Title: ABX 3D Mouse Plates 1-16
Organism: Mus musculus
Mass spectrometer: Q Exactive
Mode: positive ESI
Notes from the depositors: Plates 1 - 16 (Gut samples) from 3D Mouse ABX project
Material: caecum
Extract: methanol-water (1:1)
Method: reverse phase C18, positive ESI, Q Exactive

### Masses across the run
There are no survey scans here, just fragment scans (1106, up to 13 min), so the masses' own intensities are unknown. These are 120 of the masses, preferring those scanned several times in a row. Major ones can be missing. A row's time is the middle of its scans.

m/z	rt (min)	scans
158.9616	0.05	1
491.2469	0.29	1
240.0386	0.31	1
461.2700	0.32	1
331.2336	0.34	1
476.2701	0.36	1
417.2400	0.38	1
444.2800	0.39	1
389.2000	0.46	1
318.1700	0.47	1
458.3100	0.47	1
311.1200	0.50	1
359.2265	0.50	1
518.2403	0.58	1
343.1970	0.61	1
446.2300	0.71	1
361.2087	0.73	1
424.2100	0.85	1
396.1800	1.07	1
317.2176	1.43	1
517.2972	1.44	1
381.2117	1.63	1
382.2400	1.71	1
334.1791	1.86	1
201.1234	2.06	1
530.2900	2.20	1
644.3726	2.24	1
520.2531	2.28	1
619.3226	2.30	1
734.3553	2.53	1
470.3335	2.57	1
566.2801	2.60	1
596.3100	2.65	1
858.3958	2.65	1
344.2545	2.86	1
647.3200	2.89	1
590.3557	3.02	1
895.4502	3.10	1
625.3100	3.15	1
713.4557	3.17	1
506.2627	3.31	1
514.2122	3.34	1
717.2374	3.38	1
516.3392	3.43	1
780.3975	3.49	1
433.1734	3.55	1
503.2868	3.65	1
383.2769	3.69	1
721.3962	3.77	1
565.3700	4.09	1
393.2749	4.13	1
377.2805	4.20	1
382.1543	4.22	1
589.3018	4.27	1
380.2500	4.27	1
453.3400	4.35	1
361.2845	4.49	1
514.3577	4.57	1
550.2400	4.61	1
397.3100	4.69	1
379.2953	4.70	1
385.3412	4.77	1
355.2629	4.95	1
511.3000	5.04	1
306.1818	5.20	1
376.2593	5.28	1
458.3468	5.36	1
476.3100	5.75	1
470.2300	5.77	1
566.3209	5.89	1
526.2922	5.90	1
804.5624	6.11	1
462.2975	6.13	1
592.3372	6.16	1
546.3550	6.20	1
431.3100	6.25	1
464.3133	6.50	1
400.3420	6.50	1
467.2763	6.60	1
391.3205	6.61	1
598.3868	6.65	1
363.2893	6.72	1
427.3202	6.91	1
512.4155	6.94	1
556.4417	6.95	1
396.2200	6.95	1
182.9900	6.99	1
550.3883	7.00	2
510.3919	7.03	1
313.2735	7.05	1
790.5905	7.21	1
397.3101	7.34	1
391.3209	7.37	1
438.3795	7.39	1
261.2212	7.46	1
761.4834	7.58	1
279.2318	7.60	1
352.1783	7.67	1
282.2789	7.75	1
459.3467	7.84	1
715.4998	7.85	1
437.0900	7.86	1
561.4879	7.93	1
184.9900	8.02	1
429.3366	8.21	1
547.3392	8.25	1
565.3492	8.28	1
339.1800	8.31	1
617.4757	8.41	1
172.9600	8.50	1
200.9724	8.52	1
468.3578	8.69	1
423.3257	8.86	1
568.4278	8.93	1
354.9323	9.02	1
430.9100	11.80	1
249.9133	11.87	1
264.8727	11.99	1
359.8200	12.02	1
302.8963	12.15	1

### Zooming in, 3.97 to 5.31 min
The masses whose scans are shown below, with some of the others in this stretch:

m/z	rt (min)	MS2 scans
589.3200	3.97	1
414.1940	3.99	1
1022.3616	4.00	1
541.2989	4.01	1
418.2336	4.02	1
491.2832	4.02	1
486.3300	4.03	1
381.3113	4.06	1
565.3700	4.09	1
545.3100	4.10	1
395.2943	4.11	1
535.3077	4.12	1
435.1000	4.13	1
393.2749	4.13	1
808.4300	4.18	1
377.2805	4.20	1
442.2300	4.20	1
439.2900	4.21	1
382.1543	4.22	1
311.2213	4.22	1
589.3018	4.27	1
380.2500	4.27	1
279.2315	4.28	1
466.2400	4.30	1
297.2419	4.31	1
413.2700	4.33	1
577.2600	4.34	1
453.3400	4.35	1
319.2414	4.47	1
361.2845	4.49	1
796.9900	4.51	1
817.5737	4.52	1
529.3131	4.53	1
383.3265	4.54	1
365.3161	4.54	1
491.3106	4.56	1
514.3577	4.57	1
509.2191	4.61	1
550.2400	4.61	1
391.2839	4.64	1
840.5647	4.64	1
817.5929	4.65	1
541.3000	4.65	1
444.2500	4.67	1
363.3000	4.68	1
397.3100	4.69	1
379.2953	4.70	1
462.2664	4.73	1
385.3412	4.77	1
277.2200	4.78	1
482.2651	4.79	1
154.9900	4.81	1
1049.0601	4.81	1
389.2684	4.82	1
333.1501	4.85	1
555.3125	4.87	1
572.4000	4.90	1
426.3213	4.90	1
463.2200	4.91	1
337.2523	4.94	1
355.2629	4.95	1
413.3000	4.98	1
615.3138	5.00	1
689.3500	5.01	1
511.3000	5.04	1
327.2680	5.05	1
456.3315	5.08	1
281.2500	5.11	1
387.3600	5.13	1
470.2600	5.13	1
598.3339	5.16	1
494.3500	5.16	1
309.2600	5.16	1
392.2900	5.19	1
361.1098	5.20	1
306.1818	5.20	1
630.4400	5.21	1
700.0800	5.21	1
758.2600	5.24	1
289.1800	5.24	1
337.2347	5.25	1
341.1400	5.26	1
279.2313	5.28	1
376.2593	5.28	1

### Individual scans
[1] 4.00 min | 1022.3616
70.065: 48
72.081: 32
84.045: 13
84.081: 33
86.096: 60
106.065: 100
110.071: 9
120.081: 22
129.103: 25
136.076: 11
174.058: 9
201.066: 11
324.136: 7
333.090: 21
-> [M+H]+ of C47H59N9O11S3; a weak lead is CC1(C)SC(CNC(=O)C(NC(=O)C(NC(=O)C(NC(=O)C(NC(=O)C(N)c2ccccc2)C2NC(C(=O)O)C(C)(C)S2)c2ccccc2)C2NC(C(=O)O)C(C)(C)S2)c2ccccc2)NC1C(=O)O or something close to it. Confidence 0.53.
Peaks:
70.065 C4H8N+
72.081 C4H10N+
84.045 C4H6NO+
84.081 C5H10N+
86.096 C5H12N+
106.065 C7H8N+
110.071 C5H8N3+
120.081 C8H10N+
129.103 C6H13N2O+
136.076 C8H10NO+
174.058 C7H12NO2S+

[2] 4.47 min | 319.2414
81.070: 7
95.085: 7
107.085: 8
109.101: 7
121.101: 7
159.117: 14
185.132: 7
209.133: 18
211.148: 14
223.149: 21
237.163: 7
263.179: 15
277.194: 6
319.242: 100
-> Tentative composition C24H31+. A better scan would help confirm this. Confidence 0.74.
Peaks:
81.070 C6H9+
95.085 C7H11+
107.085 C8H11+
109.101 C8H13+
121.101 C9H13+
159.117 C12H15+
185.132 C14H17+
209.133 C16H17+
211.148 C16H19+
223.149 C17H19+ (C7H12 lost)
237.163 C18H21+ (C6H10 lost)
263.179 C20H23+ (C4H8 lost)
277.194 C21H25+ (C3H6 lost)
319.242 precursor

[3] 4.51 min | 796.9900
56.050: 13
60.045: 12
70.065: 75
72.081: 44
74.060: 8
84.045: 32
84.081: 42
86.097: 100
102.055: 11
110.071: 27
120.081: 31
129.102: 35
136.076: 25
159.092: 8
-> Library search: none. No confident formula. By mass alone: 159.092 C10H11N2+, 136.076 C8H10NO+, 129.102 C6H13N2O+, 120.081 C8H10N+, 110.071 C5H8N3+, 102.055 C4H8NO2+, 86.097 C5H12N+, 84.081 C5H10N+, 84.045 C4H6NO+, 74.060 C3H8NO+, 72.081 C4H10N+, 70.065 C4H8N+, 60.045 C2H6NO+, 56.050 C3H6N+. Often a marker: 136.076 (tyrosine immonium), 120.081 (phenylalanine immonium), 110.071 (histidine immonium); isomers are possible.

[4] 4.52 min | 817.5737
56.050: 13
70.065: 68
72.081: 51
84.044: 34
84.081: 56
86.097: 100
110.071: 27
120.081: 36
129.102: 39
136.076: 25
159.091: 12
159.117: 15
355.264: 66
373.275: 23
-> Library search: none. No confident formula. By mass alone: 159.117 C12H15+, 159.091 C10H11N2+, 136.076 C8H10NO+, 129.102 C6H13N2O+, 120.081 C8H10N+, 110.071 C5H8N3+, 86.097 C5H12N+, 84.081 C5H10N+, 84.044 C4H6NO+, 72.081 C4H10N+, 70.065 C4H8N+, 56.050 C3H6N+. Often a marker: 136.076 (tyrosine immonium), 120.081 (phenylalanine immonium), 110.071 (histidine immonium); isomers are possible.

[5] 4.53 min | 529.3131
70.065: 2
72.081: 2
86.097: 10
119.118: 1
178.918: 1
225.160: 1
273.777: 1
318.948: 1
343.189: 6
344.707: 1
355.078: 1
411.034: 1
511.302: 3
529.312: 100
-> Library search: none. Formula candidates: C27H41N6O5+, score 0.22. Precursor loses H2O to 511.302. By mass alone: 119.118 C5H15N2O+, 86.097 C5H12N+, 72.081 C4H10N+, 70.065 C4H8N+. Often a marker: 86.097 (leucine or isoleucine immonium), 70.065 (proline immonium); isomers are possible.

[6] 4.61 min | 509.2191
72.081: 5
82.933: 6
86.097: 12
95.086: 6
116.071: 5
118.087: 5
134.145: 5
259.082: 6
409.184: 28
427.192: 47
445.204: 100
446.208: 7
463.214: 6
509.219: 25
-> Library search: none. No confident formula. Precursor loses CH2O2 + H2O to 445.204. By mass alone: 118.087 C5H12NO2+, 116.071 C5H10NO2+, 95.086 C7H11+, 86.097 C5H12N+.

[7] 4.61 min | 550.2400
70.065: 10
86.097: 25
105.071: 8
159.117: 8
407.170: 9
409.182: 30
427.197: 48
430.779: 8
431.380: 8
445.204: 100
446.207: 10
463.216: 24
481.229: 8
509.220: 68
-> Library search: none. No confident formula. By mass alone: 159.117 C12H15+, 105.071 C8H9+, 86.097 C5H12N+, 70.065 C4H8N+. Often a marker: 86.097 (leucine or isoleucine immonium); isomers are possible.

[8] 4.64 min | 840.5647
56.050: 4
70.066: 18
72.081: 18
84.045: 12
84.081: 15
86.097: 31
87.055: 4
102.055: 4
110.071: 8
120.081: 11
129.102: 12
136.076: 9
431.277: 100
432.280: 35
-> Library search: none. No confident formula. By mass alone: 136.076 C8H10NO+, 129.102 C6H13N2O+, 120.081 C8H10N+, 110.071 C5H8N3+, 86.097 C5H12N+, 84.081 C5H10N+, 84.045 C4H6NO+, 72.081 C4H10N+, 70.066 C4H8N+. Often a marker: 84.081 (lysine or pipecolate immonium), 70.066 (proline immonium); isomers are possible.

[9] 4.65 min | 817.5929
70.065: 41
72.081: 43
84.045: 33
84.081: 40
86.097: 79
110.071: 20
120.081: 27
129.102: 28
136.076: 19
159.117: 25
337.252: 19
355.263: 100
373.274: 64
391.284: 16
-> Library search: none. No confident formula. By mass alone: 159.117 C12H15+, 136.076 C8H10NO+, 129.102 C6H13N2O+, 120.081 C8H10N+, 110.071 C5H8N3+, 86.097 C5H12N+, 84.081 C5H10N+, 84.045 C4H6NO+, 72.081 C4H10N+, 70.065 C4H8N+. Often a marker: 136.076 (tyrosine immonium), 120.081 (phenylalanine immonium), 110.071 (histidine immonium); isomers are possible.

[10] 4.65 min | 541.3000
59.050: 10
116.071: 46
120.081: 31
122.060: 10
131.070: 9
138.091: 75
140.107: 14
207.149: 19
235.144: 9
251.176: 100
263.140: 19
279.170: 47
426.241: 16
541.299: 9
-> Likely formula C29H40N4O6 ([M+H]+, ion C29H41N4O6+). Confidence 0.74.
Peaks:
59.050 C3H7O+
116.071 C5H10NO2+
120.081 C8H10N+
122.060 C7H8NO+
131.070 C6H11O3+
138.091 C8H12NO+
140.107 C8H14NO+
207.149 C12H19N2O+
235.144 C13H19N2O2+
251.176 C14H23N2O2+
263.140 C14H19N2O3+
279.170 C15H23N2O3+
541.299 precursor

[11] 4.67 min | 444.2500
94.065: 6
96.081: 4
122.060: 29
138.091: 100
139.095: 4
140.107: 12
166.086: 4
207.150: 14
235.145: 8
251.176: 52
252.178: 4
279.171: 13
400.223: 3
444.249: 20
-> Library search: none. Formula candidates: C24H34N3O5+, score 0.26. By mass alone: 140.107 C8H14NO+, 138.091 C8H12NO+, 122.060 C7H8NO+, 94.065 C6H8N+.

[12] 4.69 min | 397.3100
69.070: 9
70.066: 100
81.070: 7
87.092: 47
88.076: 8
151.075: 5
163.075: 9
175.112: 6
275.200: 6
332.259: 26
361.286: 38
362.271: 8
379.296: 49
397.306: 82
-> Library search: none. No confident formula. By mass alone: 88.076 C4H10NO+, 87.092 C4H11N2+, 81.070 C6H9+, 70.066 C4H8N+, 69.070 C5H9+. Often a marker: 70.066 (proline immonium); isomers are possible.

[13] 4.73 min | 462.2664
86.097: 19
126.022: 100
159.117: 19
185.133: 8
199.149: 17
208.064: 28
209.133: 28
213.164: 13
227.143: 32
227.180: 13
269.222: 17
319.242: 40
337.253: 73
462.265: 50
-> Tentative composition C26H40NO4S+. Confidence 0.64.
Peaks:
86.097 C5H12N+
126.022 C2H8NO3S+
159.117 C12H15+
185.133 C14H17+
199.149 C15H19+
208.064 C7H14NO4S+
209.133 C16H17+
213.164 C16H21+
227.143 C16H19O+
227.180 C17H23+
319.242 C24H31+
337.253 C24H33O+
462.265 precursor

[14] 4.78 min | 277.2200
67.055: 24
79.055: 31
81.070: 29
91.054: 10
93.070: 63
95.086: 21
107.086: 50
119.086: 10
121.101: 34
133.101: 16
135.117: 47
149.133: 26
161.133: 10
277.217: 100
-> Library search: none. Formula candidates: C15H33O2S+, score 0.12. By mass alone: 67.055 C5H7+.

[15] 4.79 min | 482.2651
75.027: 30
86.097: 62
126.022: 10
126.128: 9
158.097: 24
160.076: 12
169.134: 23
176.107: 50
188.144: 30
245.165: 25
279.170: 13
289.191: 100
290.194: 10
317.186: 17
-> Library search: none. No confident formula. By mass alone: 169.134 C9H17N2O+, 158.097 C11H12N+, 126.128 C8H16N+, 86.097 C5H12N+. Often a marker: 86.097 (leucine or isoleucine immonium); isomers are possible.

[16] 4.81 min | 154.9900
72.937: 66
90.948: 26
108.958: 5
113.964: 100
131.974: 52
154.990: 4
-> Likely inorganic or metal-containing ion. Confidence 0.80.

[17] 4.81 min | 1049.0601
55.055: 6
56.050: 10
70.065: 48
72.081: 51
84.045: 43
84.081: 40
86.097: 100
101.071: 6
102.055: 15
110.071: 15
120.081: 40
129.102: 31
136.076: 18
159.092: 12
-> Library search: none. No confident formula. By mass alone: 159.092 C10H11N2+, 136.076 C8H10NO+, 129.102 C6H13N2O+, 120.081 C8H10N+, 110.071 C5H8N3+, 102.055 C4H8NO2+, 101.071 C4H9N2O+, 86.097 C5H12N+, 84.081 C5H10N+, 84.045 C4H6NO+, 72.081 C4H10N+, 70.065 C4H8N+, 56.050 C3H6N+, 55.055 C4H7+. Often a marker: 136.076 (tyrosine immonium), 120.081 (phenylalanine immonium), 86.097 (leucine or isoleucine immonium); isomers are possible.

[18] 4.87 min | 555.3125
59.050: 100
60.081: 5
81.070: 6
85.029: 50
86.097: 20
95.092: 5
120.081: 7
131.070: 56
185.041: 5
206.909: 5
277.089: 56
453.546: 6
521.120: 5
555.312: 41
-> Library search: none. No confident formula. By mass alone: 131.070 C6H11O3+, 120.081 C8H10N+, 86.097 C5H12N+, 85.029 C4H5O2+, 81.070 C6H9+, 60.081 C3H10N+, 59.050 C3H7O+. Often a marker: 86.097 (leucine or isoleucine immonium), 85.029 (the acylcarnitine marker); isomers are possible.

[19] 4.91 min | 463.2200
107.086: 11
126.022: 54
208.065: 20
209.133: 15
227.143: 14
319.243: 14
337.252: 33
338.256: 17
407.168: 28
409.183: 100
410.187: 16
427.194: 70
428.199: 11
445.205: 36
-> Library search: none. No confident formula. By mass alone: 107.086 C8H11+.

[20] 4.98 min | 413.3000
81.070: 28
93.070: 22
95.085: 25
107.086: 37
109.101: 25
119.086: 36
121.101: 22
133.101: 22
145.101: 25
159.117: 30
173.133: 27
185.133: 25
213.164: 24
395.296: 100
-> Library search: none. No confident formula. By mass alone: 173.133 C13H17+, 159.117 C12H15+, 145.101 C11H13+, 133.101 C10H13+, 121.101 C9H13+, 119.086 C9H11+, 109.101 C8H13+, 107.086 C8H11+, 95.085 C7H11+, 93.070 C7H9+, 81.070 C6H9+.

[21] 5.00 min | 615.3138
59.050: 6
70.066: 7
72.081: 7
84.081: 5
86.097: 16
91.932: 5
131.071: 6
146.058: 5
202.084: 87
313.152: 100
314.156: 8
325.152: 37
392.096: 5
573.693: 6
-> Tentatively Urobilinogen, CCC1=C(C)C(Cc2[nH]c(Cc3[nH]c(CC4NC(=O)C(C)=C4CC)c(C)c3CCC(=O)O)c(CCC(=O)O)c2C)NC1=O (C33H44N4O6, [M+Na]+). Confidence 0.54. Class: Tetrapyrroles and derivatives.
Peaks:
59.050 C3H7O+
70.066 C4H8N+
72.081 C4H10N+
84.081 C5H10N+
86.097 C5H12N+
131.071 C6H11O3+
146.058 C7H9NNaO+
202.084 C10H13NNaO2+
325.152 C17H22N2NaO3+
Possible structures for C33H44N4O6 [M+Na]+ (probability):
Urobilinogen, CCC1=C(C)C(Cc2[nH]c(Cc3[nH]c(CC4NC(=O)C(C)=C4CC)c(C)c3CCC(=O)O)c(CCC(=O)O)c2C)NC1=O: 54%
CCC1=C(C)C(Cc2[nH]c(Cc3[nH]c(CC4NC(=O)C(CC)=C4C)c(C)c3CCC(=O)O)c(CCC(=O)O)c2C)NC1=O: 10%
other: 36%

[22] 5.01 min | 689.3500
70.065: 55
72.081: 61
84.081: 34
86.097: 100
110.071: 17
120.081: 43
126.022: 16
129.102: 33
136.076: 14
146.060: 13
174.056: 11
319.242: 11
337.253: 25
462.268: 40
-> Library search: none. No confident formula. By mass alone: 136.076 C8H10NO+, 129.102 C6H13N2O+, 120.081 C8H10N+, 110.071 C5H8N3+, 86.097 C5H12N+, 84.081 C5H10N+, 72.081 C4H10N+, 70.065 C4H8N+. Often a marker: 120.081 (phenylalanine immonium), 110.071 (histidine immonium), 86.097 (leucine or isoleucine immonium); isomers are possible.

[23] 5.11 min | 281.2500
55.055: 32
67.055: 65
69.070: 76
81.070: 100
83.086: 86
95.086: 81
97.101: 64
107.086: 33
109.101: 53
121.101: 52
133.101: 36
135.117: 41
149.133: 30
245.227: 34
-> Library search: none. No confident formula. By mass alone: 81.070 C6H9+, 69.070 C5H9+, 67.055 C5H7+, 55.055 C4H7+.

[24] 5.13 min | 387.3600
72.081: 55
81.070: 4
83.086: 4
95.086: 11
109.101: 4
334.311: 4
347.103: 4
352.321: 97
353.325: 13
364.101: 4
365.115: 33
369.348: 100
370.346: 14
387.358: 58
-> Tentative composition C22H47N2O3+. Confidence 0.75.
Peaks:
72.081 C4H10N+
81.070 C6H9+
95.086 C7H11+
352.321 C22H42NO2+ (H2O + NH3 lost)
369.348 C22H45N2O2+ (H2O lost)
387.358 precursor

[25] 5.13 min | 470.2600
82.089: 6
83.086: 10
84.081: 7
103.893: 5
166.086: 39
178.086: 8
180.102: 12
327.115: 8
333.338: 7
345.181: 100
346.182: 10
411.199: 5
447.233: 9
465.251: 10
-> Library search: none. No confident formula. By mass alone: 84.081 C5H10N+, 83.086 C6H11+.

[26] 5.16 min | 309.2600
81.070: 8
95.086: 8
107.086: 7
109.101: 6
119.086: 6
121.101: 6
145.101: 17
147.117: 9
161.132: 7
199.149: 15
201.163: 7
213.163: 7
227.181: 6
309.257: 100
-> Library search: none. No confident formula. By mass alone: 147.117 C11H15+, 121.101 C9H13+, 119.086 C9H11+, 109.101 C8H13+, 107.086 C8H11+, 95.086 C7H11+, 81.070 C6H9+.

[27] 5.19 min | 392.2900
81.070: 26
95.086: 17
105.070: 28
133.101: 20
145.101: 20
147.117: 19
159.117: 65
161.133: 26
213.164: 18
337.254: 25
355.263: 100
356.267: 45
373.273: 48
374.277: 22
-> Level 4: C22H37N3O3 | [M+H]+.
Peaks:
81.070 C6H9+
95.086 C7H11+
105.070 C8H9+
133.101 C10H13+
145.101 C11H13+
147.117 C11H15+
159.117 C12H15+
161.133 C12H17+
213.164 C16H21+
355.263 C22H33N3O+•
373.273 C22H35N3O2+•

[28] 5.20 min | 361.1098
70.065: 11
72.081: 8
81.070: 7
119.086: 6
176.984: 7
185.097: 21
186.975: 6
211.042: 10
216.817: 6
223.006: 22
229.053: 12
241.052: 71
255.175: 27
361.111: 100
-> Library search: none. No confident formula. By mass alone: 119.086 C9H11+, 81.070 C6H9+, 72.081 C4H10N+, 70.065 C4H8N+. Often a marker: 70.065 (proline immonium); isomers are possible.

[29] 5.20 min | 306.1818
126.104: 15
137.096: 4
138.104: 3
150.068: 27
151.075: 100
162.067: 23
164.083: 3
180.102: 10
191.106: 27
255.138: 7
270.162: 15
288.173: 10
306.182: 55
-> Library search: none. Formula candidates: C16H24N3O3+, score 0.14. Precursor loses 2 H2O to 270.162.

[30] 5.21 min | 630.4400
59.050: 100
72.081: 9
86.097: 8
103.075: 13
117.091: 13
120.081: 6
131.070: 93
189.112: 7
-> Tentative composition C30H64NO12+. Confidence 0.57.
Peaks:
59.050 C3H7O+
103.075 C5H11O2+
117.091 C6H13O2+
131.070 C6H11O3+
189.112 C9H17O4+
Possible structures for C30H60O12 [M+NH4]+ (probability):
CC(O)COC(C)COC(C)COC(C)COC(C)COC(C)COC(C)COC(C)COC(C)COC(C)C(=O)O (in silico): 7%
CC(O)COC(C)COC(C)COC(C)COC(C)COC(C)COC(C)COC(C)COC(C)COCCC(=O)O: 4%
other: 89%

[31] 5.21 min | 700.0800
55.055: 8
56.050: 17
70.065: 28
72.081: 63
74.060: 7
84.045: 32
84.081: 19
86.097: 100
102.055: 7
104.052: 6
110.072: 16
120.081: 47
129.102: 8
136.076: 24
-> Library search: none. Formula candidates: C19H30N3O21S2+, score 0.11. By mass alone: 136.076 C8H10NO+, 120.081 C8H10N+, 102.055 C4H8NO2+, 86.097 C5H12N+, 84.081 C5H10N+, 84.045 C4H6NO+, 74.060 C3H8NO+, 72.081 C4H10N+, 70.065 C4H8N+, 56.050 C3H6N+, 55.055 C4H7+. Often a marker: 136.076 (tyrosine immonium), 120.081 (phenylalanine immonium), 86.097 (leucine or isoleucine immonium); isomers are possible.

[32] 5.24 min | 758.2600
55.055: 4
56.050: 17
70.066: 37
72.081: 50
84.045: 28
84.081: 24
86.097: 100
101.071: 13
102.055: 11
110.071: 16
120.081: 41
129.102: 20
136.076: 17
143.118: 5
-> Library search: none. Formula candidates: C24H48N5O20S+, score 0.09. By mass alone: 136.076 C8H10NO+, 129.102 C6H13N2O+, 120.081 C8H10N+, 110.071 C5H8N3+, 102.055 C4H8NO2+, 101.071 C4H9N2O+, 86.097 C5H12N+, 84.081 C5H10N+, 84.045 C4H6NO+, 72.081 C4H10N+, 70.066 C4H8N+, 56.050 C3H6N+. Often a marker: 136.076 (tyrosine immonium), 120.081 (phenylalanine immonium), 110.071 (histidine immonium); isomers are possible.

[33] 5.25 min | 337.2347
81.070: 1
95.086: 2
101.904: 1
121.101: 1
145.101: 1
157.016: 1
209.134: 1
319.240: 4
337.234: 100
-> The ion is C18H34NaO4+. This ion alone may not settle the call.

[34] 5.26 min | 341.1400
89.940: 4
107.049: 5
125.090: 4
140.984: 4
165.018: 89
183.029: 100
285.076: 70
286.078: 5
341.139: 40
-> Tentatively 8-Prenylnaringenin, CC(C)=CCc1c(O)cc(O)c2c1OC(c1ccc(O)cc1)CC2=O (C20H20O5, [M+H]+). Confidence 0.51.
Peaks:
107.049 C7H7O+
165.018 C8H5O4+
183.029 C8H7O5+
285.076 C16H13O5+ (C4H8 lost)
341.139 precursor
Possible structures for C20H20O5 [M+H]+ (probability):
8-Prenylnaringenin, CC(C)=CCc1c(O)cc(O)c2c1OC(c1ccc(O)cc1)CC2=O: 51%
6-Prenylnaringenin, CC(C)=CCc1c(O)cc2c(c1O)C(=O)CC(c1ccc(O)cc1)O2: 21%
other: 28%

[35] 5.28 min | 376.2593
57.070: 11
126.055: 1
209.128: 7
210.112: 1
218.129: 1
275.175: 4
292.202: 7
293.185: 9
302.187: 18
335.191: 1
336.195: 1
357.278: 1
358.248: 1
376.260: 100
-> [M+H]+ of C21H33N3O3, probably CC(C)(C)C(=O)Nc1cc(NC(=O)C(C)(C)C)cc(NC(=O)C(C)(C)C)c1. Confidence 0.74. Class: Benzene and substituted derivatives.
Peaks:
57.070 C4H9+
126.055 C6H8NO2+
209.128 C11H17N2O2+
210.112 C11H16NO3+
218.129 C12H16N3O+
275.175 C16H23N2O2+
292.202 C16H26N3O2+ (C5H8O lost)
302.187 C17H24N3O2+ (C4H10O lost)
358.248 C21H32N3O2+ (H2O lost)
376.260 precursor
Possible structures for C21H33N3O3 [M+H]+ (probability):
CC(C)(C)C(=O)Nc1cc(NC(=O)C(C)(C)C)cc(NC(=O)C(C)(C)C)c1: 74%
other: 26%

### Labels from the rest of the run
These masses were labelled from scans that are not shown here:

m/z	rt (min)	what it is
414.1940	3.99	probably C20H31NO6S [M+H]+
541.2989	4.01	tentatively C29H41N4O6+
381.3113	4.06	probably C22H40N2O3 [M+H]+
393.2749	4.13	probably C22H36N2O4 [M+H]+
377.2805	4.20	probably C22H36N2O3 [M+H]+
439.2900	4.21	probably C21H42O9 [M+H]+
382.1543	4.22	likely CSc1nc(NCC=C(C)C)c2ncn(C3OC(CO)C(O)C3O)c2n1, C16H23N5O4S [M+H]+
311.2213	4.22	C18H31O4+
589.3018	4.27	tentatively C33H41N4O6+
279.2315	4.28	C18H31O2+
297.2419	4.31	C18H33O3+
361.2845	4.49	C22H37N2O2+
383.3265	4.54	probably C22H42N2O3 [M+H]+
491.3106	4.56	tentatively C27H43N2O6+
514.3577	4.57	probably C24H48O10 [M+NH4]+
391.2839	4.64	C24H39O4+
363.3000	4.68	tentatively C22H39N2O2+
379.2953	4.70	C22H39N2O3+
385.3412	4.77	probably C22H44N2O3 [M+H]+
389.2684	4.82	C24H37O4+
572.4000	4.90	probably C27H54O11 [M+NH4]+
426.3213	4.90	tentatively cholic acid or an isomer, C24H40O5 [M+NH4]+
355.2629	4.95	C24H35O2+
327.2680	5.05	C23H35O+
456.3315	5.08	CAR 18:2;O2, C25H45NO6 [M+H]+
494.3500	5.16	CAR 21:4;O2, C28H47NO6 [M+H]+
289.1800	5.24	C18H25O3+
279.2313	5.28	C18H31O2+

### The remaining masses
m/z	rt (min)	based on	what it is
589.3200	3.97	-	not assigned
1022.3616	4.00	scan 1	tentatively CC1(C)SC(CNC(=O)C(NC(=O)C(NC(=O)C(NC(=O)C(NC(=O)C(N)c2ccccc2)C2NC(C(=O)O)C(C)(C)S2)c2ccccc2)C2NC(C(=O)O)C(C)(C)S2)c2ccccc2)NC1C(=O)O or an isomer, C47H59N9O11S3 [M+H]+
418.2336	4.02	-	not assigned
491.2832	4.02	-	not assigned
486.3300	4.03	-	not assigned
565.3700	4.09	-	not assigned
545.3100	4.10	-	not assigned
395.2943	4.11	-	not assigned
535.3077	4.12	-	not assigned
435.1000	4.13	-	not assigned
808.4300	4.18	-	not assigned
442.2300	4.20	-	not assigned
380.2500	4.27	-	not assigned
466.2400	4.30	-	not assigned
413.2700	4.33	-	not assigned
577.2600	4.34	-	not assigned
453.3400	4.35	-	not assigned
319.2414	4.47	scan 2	tentatively C24H31+
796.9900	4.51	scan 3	not assigned
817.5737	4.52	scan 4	not assigned
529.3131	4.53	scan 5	not assigned
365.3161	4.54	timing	probably [M+H-H2O]+ of the molecule that gives 383.3265 (C22H42N2O3)
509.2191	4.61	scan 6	not assigned
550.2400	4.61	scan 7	not assigned
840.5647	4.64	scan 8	not assigned
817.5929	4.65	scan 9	not assigned
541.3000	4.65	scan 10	probably C29H40N4O6 [M+H]+
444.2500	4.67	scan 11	not assigned
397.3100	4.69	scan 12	not assigned
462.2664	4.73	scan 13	tentatively C26H40NO4S+
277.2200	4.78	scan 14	not assigned
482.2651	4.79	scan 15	not assigned
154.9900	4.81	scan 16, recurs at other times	probably an inorganic or metal-containing ion (perhaps background, or a peak's tail)
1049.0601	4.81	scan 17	not assigned
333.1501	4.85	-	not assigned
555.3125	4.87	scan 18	not assigned
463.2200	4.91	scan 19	not assigned
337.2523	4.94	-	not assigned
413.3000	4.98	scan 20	not assigned
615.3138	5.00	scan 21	tentatively Urobilinogen, C33H44N4O6 [M+Na]+
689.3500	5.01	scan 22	not assigned
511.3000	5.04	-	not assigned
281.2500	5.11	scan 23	not assigned
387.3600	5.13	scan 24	tentatively C22H47N2O3+
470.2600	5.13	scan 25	not assigned
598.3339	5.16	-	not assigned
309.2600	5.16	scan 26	not assigned
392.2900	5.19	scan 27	probably C22H37N3O3 [M+H]+
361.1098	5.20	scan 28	not assigned
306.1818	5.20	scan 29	not assigned
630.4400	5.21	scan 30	tentatively C30H64NO12+
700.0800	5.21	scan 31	not assigned
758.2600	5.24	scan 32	not assigned
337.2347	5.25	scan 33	probably C18H34NaO4+
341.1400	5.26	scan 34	tentatively 8-Prenylnaringenin, C20H20O5 [M+H]+
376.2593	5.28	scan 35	likely CC(C)(C)C(=O)Nc1cc(NC(=O)C(C)(C)C)cc(NC(=O)C(C)(C)C)c1, C21H33N3O3 [M+H]+, usually a lab contaminant

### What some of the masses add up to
- At 4.54 min, 2 masses probably come from one molecule, C22H42N2O3: 383.3265 [M+H]+ and 365.3161 [M+H-H2O]+.